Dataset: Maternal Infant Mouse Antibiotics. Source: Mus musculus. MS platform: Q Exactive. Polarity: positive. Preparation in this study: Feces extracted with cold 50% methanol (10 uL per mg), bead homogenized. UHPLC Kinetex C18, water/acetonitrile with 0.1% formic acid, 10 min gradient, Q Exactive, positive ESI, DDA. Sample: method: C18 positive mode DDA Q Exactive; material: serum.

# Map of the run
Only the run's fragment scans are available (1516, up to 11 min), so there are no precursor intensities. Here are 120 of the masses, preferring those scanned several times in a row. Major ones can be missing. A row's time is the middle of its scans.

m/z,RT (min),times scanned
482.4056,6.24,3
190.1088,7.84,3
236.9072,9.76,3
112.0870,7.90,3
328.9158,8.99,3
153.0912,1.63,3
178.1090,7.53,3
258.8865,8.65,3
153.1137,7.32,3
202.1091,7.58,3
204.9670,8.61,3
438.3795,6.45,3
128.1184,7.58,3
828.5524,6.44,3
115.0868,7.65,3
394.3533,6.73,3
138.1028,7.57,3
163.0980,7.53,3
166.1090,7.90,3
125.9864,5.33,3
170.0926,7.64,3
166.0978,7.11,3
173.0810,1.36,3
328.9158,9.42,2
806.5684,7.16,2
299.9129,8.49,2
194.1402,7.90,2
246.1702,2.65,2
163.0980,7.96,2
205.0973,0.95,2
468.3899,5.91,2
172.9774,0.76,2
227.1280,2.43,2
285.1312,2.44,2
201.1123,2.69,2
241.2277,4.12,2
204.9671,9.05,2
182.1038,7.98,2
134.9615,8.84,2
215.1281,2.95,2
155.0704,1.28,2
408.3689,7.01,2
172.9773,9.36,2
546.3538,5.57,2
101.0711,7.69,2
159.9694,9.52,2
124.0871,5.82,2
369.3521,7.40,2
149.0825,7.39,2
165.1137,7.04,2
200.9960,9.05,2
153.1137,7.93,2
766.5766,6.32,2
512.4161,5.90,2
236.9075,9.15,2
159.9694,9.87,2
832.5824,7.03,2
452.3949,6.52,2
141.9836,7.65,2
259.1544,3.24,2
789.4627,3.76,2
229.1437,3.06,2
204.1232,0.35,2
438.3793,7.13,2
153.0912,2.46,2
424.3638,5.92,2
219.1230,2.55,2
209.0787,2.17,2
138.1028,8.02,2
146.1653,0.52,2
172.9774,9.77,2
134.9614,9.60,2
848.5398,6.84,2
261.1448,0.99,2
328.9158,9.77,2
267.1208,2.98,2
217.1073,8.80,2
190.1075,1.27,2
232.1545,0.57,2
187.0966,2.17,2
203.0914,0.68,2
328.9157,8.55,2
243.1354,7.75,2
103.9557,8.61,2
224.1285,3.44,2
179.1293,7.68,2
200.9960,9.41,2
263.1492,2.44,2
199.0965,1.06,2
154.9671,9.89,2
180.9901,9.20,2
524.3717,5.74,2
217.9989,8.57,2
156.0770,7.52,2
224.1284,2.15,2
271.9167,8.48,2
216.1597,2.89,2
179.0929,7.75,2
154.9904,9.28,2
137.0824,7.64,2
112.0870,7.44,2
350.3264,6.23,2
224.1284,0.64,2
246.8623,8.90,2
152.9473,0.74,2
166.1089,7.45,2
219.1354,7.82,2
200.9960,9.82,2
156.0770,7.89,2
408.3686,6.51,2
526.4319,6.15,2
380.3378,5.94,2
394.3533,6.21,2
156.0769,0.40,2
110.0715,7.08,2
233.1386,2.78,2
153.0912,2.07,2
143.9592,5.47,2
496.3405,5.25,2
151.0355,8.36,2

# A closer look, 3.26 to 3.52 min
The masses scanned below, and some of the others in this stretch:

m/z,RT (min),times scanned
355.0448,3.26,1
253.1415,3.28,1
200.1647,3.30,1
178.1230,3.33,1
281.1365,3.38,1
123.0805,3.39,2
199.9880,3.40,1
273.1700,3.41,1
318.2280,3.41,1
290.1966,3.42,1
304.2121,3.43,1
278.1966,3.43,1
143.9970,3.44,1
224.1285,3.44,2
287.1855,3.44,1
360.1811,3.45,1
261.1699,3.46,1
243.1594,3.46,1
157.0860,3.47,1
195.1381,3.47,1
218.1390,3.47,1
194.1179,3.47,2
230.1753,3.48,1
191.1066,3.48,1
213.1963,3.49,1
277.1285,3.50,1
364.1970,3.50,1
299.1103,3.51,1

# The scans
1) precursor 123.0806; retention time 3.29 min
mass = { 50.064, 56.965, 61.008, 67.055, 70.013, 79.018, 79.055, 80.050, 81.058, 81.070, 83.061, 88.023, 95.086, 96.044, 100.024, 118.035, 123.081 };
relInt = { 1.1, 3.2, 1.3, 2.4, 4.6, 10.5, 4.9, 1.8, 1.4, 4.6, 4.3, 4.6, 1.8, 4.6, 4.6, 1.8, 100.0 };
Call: Ion C8H11O+, likely [M+H]+ of C8H10O; structure open.

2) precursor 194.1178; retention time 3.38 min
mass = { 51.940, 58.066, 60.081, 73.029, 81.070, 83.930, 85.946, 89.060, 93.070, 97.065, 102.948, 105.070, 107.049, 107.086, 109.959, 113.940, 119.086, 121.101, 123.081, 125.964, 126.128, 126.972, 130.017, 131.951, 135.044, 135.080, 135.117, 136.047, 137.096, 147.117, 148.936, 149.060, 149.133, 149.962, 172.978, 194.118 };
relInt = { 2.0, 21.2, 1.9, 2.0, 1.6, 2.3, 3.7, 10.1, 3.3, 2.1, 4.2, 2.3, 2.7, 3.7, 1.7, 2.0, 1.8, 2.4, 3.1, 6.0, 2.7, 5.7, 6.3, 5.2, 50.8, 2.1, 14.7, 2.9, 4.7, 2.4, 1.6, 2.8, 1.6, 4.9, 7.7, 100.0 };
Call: Ion formula probably C11H16NO2+.
Ranked candidates for C11H16NO2 [M]+: (3-carboxyphenyl)methyl-trimethylazanium, C[N+](C)(C)Cc1cccc(C(=O)O)c1, p=0.35; (4-carboxyphenyl)methyl-trimethylazanium, C[N+](C)(C)Cc1ccc(C(=O)O)cc1, p=0.05; something else, p=0.60
Peak formulas, by exact mass: m/z 58.066 C3H8N+; m/z 73.029 C3H5O2+; m/z 93.070 C7H9+; m/z 97.065 C6H9O+ loss of C5H7NO; m/z 105.070 C8H9+ loss of C3H7NO2; m/z 107.049 C7H7O+ loss of C4H9NO; m/z 107.086 C8H11+ loss of C3H5NO2; m/z 121.101 C9H13+ loss of C2H3NO2; m/z 123.081 C8H11O+ loss of C3H5NO; m/z 135.044 C8H7O2+ loss of C3H9N; m/z 135.080 C9H11O+ loss of C2H5NO; m/z 135.117 C10H15+ loss of CHNO2; m/z 137.096 C9H13O+ loss of C2H3NO; m/z 149.060 C9H9O2+ loss of C2H7N; m/z 194.118 precursor

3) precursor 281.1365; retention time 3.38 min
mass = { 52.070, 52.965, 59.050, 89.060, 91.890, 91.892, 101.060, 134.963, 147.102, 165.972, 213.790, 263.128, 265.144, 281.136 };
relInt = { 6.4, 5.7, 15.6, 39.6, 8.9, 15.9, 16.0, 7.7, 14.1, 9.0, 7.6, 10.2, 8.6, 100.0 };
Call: Ion C13H22NaO5+, likely [M+Na]+ of C13H22O5; structure open. Another ion of the same compound would help confirm this.
Peak formulas, by exact mass: m/z 59.050 C3H7O+; m/z 89.060 C4H9O2+; m/z 101.060 C5H9O2+; m/z 147.102 C7H15O3+; m/z 281.136 precursor

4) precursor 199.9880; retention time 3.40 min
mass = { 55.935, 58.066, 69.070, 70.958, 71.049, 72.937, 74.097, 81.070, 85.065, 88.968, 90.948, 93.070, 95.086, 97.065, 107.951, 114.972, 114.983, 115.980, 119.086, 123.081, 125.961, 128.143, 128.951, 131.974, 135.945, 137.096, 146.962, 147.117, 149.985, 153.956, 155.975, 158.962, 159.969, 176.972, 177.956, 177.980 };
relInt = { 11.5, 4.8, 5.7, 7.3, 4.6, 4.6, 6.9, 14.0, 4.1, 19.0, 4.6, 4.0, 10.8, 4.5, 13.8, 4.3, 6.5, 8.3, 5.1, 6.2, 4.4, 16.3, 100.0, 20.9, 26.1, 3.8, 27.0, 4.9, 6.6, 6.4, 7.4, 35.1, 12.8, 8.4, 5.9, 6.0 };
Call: Likely inorganic or metal-containing ion.

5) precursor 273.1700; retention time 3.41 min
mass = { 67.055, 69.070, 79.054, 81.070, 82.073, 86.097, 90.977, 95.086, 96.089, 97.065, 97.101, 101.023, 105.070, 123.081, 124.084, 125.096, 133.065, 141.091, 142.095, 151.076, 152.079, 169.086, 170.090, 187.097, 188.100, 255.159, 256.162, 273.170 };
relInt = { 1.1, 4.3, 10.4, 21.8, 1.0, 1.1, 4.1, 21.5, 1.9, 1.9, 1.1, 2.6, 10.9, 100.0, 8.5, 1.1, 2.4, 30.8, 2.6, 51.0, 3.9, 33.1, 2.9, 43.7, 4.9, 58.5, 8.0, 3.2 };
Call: Composition C14H25O5+; not identified further.
Peak formulas, by exact mass: m/z 69.070 C5H9+; m/z 79.054 C6H7+; m/z 81.070 C6H9+; m/z 95.086 C7H11+; m/z 105.070 C8H9+; m/z 123.081 C8H11O+; m/z 141.091 C8H13O2+; m/z 169.086 C9H13O3+; m/z 187.097 C9H15O4+ loss of C5H10O; m/z 255.159 C14H23O4+ loss of H2O; m/z 273.170 precursor

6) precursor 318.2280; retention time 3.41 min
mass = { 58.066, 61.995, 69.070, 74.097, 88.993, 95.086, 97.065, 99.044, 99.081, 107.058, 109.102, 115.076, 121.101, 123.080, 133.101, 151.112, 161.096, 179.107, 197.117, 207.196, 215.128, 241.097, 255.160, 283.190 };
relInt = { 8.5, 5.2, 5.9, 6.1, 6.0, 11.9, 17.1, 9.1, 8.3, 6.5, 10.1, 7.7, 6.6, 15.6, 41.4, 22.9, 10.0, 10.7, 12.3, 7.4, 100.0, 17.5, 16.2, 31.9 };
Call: Ion C16H32NO5+, likely [M+NH4]+ of C16H28O5; structure open.
Peak formulas, by exact mass: m/z 69.070 C5H9+; m/z 95.086 C7H11+; m/z 97.065 C6H9O+; m/z 99.044 C5H7O2+; m/z 99.081 C6H11O+; m/z 109.102 C8H13+; m/z 115.076 C6H11O2+; m/z 121.101 C9H13+; m/z 123.080 C8H11O+; m/z 133.101 C10H13+; m/z 151.112 C10H15O+; m/z 161.096 C11H13O+; m/z 215.128 C11H19O4+; m/z 255.160 C14H23O4+; m/z 283.190 C16H27O4+ loss of H2O + NH3

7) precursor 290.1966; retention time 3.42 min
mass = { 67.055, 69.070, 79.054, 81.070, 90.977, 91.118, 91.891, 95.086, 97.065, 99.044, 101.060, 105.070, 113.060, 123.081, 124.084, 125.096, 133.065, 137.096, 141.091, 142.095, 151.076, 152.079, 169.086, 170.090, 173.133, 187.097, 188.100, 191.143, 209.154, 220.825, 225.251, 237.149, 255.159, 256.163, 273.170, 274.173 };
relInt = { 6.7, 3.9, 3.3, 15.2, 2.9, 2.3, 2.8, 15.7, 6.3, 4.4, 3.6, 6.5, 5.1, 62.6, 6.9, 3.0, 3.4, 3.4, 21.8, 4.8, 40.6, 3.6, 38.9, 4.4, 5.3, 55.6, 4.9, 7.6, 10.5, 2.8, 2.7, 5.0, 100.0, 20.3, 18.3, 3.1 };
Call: Ion C14H28NO5+, likely [M+NH4]+ of C14H24O5; structure open.
Peak formulas, by exact mass: m/z 67.055 C5H7+; m/z 81.070 C6H9+; m/z 95.086 C7H11+; m/z 97.065 C6H9O+; m/z 99.044 C5H7O2+; m/z 105.070 C8H9+; m/z 113.060 C6H9O2+; m/z 123.081 C8H11O+; m/z 141.091 C8H13O2+; m/z 151.076 C9H11O2+; m/z 173.133 C13H17+; m/z 187.097 C9H15O4+; m/z 191.143 C13H19O+; m/z 209.154 C13H21O2+; m/z 237.149 C14H21O3+ loss of 2 H2O + NH3; m/z 255.159 C14H23O4+ loss of H2O + NH3; m/z 273.170 C14H25O5+ loss of NH3

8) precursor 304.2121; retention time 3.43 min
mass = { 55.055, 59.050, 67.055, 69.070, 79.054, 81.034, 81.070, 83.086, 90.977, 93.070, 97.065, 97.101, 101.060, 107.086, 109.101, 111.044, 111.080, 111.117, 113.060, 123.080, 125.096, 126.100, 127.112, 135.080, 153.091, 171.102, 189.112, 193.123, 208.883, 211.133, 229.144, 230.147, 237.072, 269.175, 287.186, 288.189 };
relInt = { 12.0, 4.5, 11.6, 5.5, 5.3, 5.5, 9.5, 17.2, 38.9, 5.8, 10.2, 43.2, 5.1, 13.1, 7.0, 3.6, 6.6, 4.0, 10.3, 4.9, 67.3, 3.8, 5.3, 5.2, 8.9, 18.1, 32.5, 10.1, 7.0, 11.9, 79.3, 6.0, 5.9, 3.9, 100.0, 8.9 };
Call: Composition C15H30NO5+; not identified further.
Peak formulas, by exact mass: m/z 55.055 C4H7+; m/z 59.050 C3H7O+; m/z 67.055 C5H7+; m/z 69.070 C5H9+; m/z 79.054 C6H7+; m/z 81.034 C5H5O+; m/z 81.070 C6H9+; m/z 83.086 C6H11+; m/z 93.070 C7H9+; m/z 97.065 C6H9O+; m/z 97.101 C7H13+; m/z 101.060 C5H9O2+; m/z 107.086 C8H11+; m/z 109.101 C8H13+; m/z 111.080 C7H11O+; m/z 111.117 C8H15+; m/z 113.060 C6H9O2+; m/z 123.080 C8H11O+; m/z 125.096 C8H13O+; m/z 127.112 C8H15O+; m/z 135.080 C9H11O+; m/z 153.091 C9H13O2+; m/z 171.102 C9H15O3+; m/z 189.112 C9H17O4+; m/z 193.123 C12H17O2+; m/z 211.133 C12H19O3+; m/z 229.144 C12H21O4+ loss of C3H9NO; m/z 287.186 C15H27O5+ loss of NH3

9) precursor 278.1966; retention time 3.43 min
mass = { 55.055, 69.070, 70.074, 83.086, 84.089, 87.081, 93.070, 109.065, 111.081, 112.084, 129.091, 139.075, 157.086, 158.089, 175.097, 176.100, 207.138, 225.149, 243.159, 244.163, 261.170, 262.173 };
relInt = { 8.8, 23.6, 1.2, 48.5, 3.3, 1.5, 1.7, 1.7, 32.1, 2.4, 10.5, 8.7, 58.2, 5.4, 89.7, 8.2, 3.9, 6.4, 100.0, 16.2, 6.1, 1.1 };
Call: Ion C13H28NO5+, likely [M+NH4]+ of C13H24O5; structure open. Likely class: Hydroxy acids and derivatives.
Ranked candidates for C13H24O5 [M+NH4]+: CC(C)(CO)COC(=O)CCCCCCC(=O)O (in silico), p=0.17; 8-(5-hydroxypentoxy)-8-oxooctanoic acid, O=C(O)CCCCCCC(=O)OCCCCCO, p=0.08; something else, p=0.75
Peak formulas, by exact mass: m/z 55.055 C4H7+; m/z 69.070 C5H9+; m/z 83.086 C6H11+; m/z 111.081 C7H11O+; m/z 129.091 C7H13O2+; m/z 139.075 C8H11O2+; m/z 175.097 C8H15O4+; m/z 225.149 C13H21O3+ loss of 2 H2O + NH3; m/z 243.159 C13H23O4+ loss of H2O + NH3; m/z 261.170 C13H25O5+ loss of NH3

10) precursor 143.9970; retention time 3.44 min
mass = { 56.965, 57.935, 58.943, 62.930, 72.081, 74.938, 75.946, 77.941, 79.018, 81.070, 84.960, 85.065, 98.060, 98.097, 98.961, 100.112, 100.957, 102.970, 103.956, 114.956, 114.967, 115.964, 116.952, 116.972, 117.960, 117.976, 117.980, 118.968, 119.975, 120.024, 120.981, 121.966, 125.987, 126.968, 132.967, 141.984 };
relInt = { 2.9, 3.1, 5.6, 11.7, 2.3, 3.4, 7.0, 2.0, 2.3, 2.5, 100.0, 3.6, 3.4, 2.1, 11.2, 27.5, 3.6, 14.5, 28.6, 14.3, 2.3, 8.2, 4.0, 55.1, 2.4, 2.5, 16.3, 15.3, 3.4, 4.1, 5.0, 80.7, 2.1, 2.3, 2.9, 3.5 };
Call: Likely inorganic or metal-containing ion.

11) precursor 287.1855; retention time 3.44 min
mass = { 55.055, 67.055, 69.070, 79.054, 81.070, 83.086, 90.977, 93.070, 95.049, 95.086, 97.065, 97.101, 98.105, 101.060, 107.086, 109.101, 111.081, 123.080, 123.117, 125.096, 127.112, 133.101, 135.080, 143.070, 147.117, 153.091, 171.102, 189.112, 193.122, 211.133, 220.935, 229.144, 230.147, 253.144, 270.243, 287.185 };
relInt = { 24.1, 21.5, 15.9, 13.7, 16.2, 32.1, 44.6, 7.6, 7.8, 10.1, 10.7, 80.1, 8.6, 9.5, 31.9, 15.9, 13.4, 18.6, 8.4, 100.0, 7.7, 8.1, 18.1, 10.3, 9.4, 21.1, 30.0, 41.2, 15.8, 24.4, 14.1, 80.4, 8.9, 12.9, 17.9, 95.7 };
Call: Ion formula probably C15H27O5+.
Peak formulas, by exact mass: m/z 55.055 C4H7+; m/z 67.055 C5H7+; m/z 69.070 C5H9+; m/z 79.054 C6H7+; m/z 81.070 C6H9+; m/z 83.086 C6H11+; m/z 93.070 C7H9+; m/z 95.049 C6H7O+; m/z 95.086 C7H11+; m/z 97.065 C6H9O+; m/z 97.101 C7H13+; m/z 101.060 C5H9O2+; m/z 107.086 C8H11+; m/z 109.101 C8H13+; m/z 111.081 C7H11O+; m/z 123.080 C8H11O+; m/z 123.117 C9H15+; m/z 125.096 C8H13O+; m/z 127.112 C8H15O+; m/z 133.101 C10H13+; m/z 135.080 C9H11O+; m/z 143.070 C7H11O3+; m/z 147.117 C11H15+; m/z 153.091 C9H13O2+; m/z 171.102 C9H15O3+; m/z 189.112 C9H17O4+ loss of C6H10O; m/z 193.122 C12H17O2+; m/z 211.133 C12H19O3+ loss of C3H8O2; m/z 229.144 C12H21O4+ loss of C3H6O; m/z 253.144 C14H21O4+; m/z 287.185 precursor

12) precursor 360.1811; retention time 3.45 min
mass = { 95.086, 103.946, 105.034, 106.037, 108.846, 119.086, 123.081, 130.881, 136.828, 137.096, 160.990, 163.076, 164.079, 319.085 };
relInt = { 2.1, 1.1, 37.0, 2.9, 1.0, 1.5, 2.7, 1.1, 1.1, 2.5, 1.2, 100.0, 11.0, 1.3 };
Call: [M+NH4]+ of C20H22O5; best candidate, uncertain: Di(propylene glycol) dibenzoate, CC(COCC(C)OC(=O)c1ccccc1)OC(=O)c1ccccc1. Likely class: Benzene and substituted derivatives.
Ranked candidates for C20H22O5 [M+NH4]+: Di(propylene glycol) dibenzoate, CC(COCC(C)OC(=O)c1ccccc1)OC(=O)c1ccccc1, p=0.63; 2-(2-benzoyloxypropoxy)propyl benzoate, CC(COC(=O)c1ccccc1)OCC(C)OC(=O)c1ccccc1, p=0.14; 2-(1-benzoyloxypropan-2-yloxy)propyl benzoate, CC(COC(=O)c1ccccc1)OC(C)COC(=O)c1ccccc1, p=0.06; 3-(3-benzoyloxypropoxy)propyl benzoate, O=C(OCCCOCCCOC(=O)c1ccccc1)c1ccccc1, p=0.04; something else, p=0.13
Peak formulas, by exact mass: m/z 105.034 C7H5O+; m/z 163.076 C10H11O2+

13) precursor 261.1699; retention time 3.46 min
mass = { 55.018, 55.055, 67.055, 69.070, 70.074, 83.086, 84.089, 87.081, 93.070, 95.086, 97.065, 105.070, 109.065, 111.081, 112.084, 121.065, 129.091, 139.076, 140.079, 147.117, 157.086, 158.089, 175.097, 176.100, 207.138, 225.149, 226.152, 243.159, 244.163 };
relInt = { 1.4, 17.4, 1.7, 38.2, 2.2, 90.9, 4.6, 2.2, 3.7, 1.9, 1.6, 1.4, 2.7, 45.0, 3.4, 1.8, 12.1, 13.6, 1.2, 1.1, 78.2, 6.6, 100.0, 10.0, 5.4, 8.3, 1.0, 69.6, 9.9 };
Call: Elutes with scan 9, and the two masses fit one molecule, C13H24O5, as [M+NH4]+ there and [M+H]+ here. So this ion is probably C13H25O5+.
Ranked candidates for C13H24O5 [M+H]+: CC(C)(CO)COC(=O)CCCCCCC(=O)O (in silico), p=0.12; 8-(5-hydroxypentoxy)-8-oxooctanoic acid, O=C(O)CCCCCCC(=O)OCCCCCO, p=0.06; something else, p=0.82
Peak formulas, by exact mass: m/z 55.055 C4H7+; m/z 69.070 C5H9+; m/z 83.086 C6H11+; m/z 111.081 C7H11O+; m/z 129.091 C7H13O2+; m/z 139.076 C8H11O2+; m/z 157.086 C8H13O3+; m/z 175.097 C8H15O4+ loss of C5H10O; m/z 207.138 C13H19O2+ loss of 3 H2O; m/z 225.149 C13H21O3+ loss of 2 H2O; m/z 243.159 C13H23O4+ loss of H2O

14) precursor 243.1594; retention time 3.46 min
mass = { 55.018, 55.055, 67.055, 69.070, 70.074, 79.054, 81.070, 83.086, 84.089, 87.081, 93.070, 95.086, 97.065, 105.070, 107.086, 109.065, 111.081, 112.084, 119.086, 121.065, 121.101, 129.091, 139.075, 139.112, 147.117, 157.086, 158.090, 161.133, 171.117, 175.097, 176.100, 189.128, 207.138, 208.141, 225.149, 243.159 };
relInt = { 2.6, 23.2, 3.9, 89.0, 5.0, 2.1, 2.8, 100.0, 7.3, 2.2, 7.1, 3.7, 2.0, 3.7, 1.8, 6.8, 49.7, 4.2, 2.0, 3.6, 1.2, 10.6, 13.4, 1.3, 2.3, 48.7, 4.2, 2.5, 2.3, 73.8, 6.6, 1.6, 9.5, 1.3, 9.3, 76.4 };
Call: Elutes with scan 9, and together they fit one molecule, C13H24O5, as [M+NH4]+ there and [M+H-H2O]+ here. The ion is then C13H23O4+.
Peak formulas, by exact mass: m/z 55.055 C4H7+; m/z 69.070 C5H9+; m/z 83.086 C6H11+; m/z 93.070 C7H9+; m/z 109.065 C7H9O+; m/z 111.081 C7H11O+; m/z 129.091 C7H13O2+; m/z 139.075 C8H11O2+; m/z 157.086 C8H13O3+ loss of C5H10O; m/z 175.097 C8H15O4+ loss of C5H8; m/z 207.138 C13H19O2+ loss of 2 H2O; m/z 225.149 C13H21O3+ loss of H2O; m/z 243.159 precursor

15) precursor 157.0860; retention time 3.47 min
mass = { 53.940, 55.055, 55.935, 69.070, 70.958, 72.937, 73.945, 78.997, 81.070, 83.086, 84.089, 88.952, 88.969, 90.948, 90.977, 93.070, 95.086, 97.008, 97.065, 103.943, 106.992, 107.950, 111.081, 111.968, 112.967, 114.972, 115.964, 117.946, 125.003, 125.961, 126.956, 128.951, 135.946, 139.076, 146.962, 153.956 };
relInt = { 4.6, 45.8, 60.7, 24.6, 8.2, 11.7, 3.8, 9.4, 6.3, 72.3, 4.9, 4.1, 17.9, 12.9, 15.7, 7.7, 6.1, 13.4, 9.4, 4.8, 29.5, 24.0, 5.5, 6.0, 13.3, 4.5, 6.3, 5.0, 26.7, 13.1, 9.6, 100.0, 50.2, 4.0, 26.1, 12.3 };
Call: Ion formula probably C8H13O3+. Much of the strong signal is not assigned to this ion.

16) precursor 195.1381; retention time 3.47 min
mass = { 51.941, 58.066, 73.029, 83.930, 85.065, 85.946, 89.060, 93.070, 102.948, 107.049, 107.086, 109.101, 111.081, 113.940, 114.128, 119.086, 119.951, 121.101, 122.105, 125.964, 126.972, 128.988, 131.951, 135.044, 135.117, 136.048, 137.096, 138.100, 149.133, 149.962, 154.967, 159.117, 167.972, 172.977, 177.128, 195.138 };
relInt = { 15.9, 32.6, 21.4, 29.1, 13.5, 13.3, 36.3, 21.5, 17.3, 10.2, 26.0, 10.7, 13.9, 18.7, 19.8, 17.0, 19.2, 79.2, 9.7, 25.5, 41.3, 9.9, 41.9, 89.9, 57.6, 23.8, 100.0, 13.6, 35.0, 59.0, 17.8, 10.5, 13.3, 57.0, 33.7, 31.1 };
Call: Ion C12H19O2+, likely [M+H]+ of C12H18O2; structure open.

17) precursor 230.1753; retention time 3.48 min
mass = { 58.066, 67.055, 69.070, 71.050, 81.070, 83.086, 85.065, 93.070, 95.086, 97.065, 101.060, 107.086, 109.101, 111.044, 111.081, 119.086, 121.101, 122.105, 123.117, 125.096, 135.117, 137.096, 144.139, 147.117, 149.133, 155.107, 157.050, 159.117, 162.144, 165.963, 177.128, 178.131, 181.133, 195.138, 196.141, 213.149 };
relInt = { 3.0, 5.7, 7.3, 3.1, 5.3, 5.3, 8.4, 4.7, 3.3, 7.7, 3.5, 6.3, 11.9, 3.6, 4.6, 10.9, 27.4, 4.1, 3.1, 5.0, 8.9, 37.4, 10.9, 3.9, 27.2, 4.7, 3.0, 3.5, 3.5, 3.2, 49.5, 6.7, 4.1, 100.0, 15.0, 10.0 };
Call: Composition C12H24NO3+; not identified further. Likely class: Lactones.
Peak formulas, by exact mass: m/z 67.055 C5H7+; m/z 69.070 C5H9+; m/z 81.070 C6H9+; m/z 83.086 C6H11+; m/z 85.065 C5H9O+; m/z 93.070 C7H9+; m/z 97.065 C6H9O+; m/z 107.086 C8H11+; m/z 109.101 C8H13+; m/z 111.081 C7H11O+; m/z 119.086 C9H11+; m/z 121.101 C9H13+; m/z 125.096 C8H13O+; m/z 135.117 C10H15+; m/z 137.096 C9H13O+; m/z 149.133 C11H17+; m/z 155.107 C9H15O2+ loss of C3H9NO; m/z 177.128 C12H17O+ loss of 2 H2O + NH3; m/z 195.138 C12H19O2+ loss of H2O + NH3; m/z 213.149 C12H21O3+ loss of NH3

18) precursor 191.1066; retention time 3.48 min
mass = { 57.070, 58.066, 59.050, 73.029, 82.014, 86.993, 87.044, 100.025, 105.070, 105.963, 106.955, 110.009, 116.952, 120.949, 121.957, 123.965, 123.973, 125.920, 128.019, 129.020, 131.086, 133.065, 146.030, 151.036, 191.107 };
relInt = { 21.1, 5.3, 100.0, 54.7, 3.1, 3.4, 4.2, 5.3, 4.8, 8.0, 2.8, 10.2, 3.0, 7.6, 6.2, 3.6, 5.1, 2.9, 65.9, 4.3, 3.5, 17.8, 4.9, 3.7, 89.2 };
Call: Ion formula probably C12H15O2+.
Peak formulas, by exact mass: m/z 57.070 C4H9+; m/z 59.050 C3H7O+; m/z 73.029 C3H5O2+; m/z 87.044 C4H7O2+; m/z 105.070 C8H9+ loss of C4H6O2; m/z 133.065 C9H9O+ loss of C3H6O; m/z 191.107 precursor

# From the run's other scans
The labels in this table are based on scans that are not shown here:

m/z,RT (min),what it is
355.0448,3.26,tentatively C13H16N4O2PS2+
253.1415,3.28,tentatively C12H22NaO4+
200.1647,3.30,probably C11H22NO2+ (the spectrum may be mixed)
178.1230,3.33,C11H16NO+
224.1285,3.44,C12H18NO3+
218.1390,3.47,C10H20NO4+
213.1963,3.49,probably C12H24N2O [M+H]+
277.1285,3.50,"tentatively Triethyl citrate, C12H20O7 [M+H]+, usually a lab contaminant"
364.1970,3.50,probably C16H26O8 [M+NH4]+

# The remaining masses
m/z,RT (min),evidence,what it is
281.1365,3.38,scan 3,probably C13H22O5 [M+Na]+
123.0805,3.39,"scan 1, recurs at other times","probably C8H10O [M+H]+ (perhaps background, or a peak's tail)"
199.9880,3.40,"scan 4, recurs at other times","probably an inorganic or metal-containing ion (perhaps background, or a peak's tail)"
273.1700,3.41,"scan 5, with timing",probably [M+H]+ of the molecule that gives 290.1966 (C14H24O5)
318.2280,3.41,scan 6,probably C16H28O5 [M+NH4]+
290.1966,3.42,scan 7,probably C14H24O5 [M+NH4]+
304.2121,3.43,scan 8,C15H30NO5+
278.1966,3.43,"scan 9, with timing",probably [M+NH4]+ of the molecule that gives 261.1699 (C13H24O5)
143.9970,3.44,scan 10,probably an inorganic or metal-containing ion
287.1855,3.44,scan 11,tentatively C15H27O5+
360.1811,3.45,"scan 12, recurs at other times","tentatively Di(propylene glycol) dibenzoate, C20H22O5 [M+NH4]+, usually a lab contaminant (perhaps background, or a peak's tail)"
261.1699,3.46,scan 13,probably C13H24O5 [M+H]+
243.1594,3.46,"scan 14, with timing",probably [M+H-H2O]+ of the molecule that gives 261.1699 (C13H24O5)
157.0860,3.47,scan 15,tentatively C8H13O3+ (the spectrum may be mixed)
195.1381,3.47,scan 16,probably C12H18O2 [M+H]+
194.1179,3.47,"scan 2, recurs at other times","tentatively C11H16NO2+ (perhaps background, or a peak's tail)"
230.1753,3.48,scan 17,C12H24NO3+
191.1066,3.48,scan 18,tentatively C12H15O2+
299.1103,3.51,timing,"probably [M+Na]+ of the molecule that gives 277.1285 (tentatively Triethyl citrate), usually a lab contaminant"

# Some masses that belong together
- At 3.42 min, 2 masses probably come from one molecule, C14H24O5: 290.1966 [M+NH4]+ and 273.1700 [M+H]+.
- At 3.46 min, 3 masses probably come from one molecule, C13H24O5: 261.1699 [M+H]+, 278.1966 [M+NH4]+ and 243.1594 [M+H-H2O]+.
- At 3.50 min, 2 masses probably come from one molecule, tentatively Triethyl citrate (C12H20O7), usually a lab contaminant: 277.1285 [M+H]+ and 299.1103 [M+Na]+.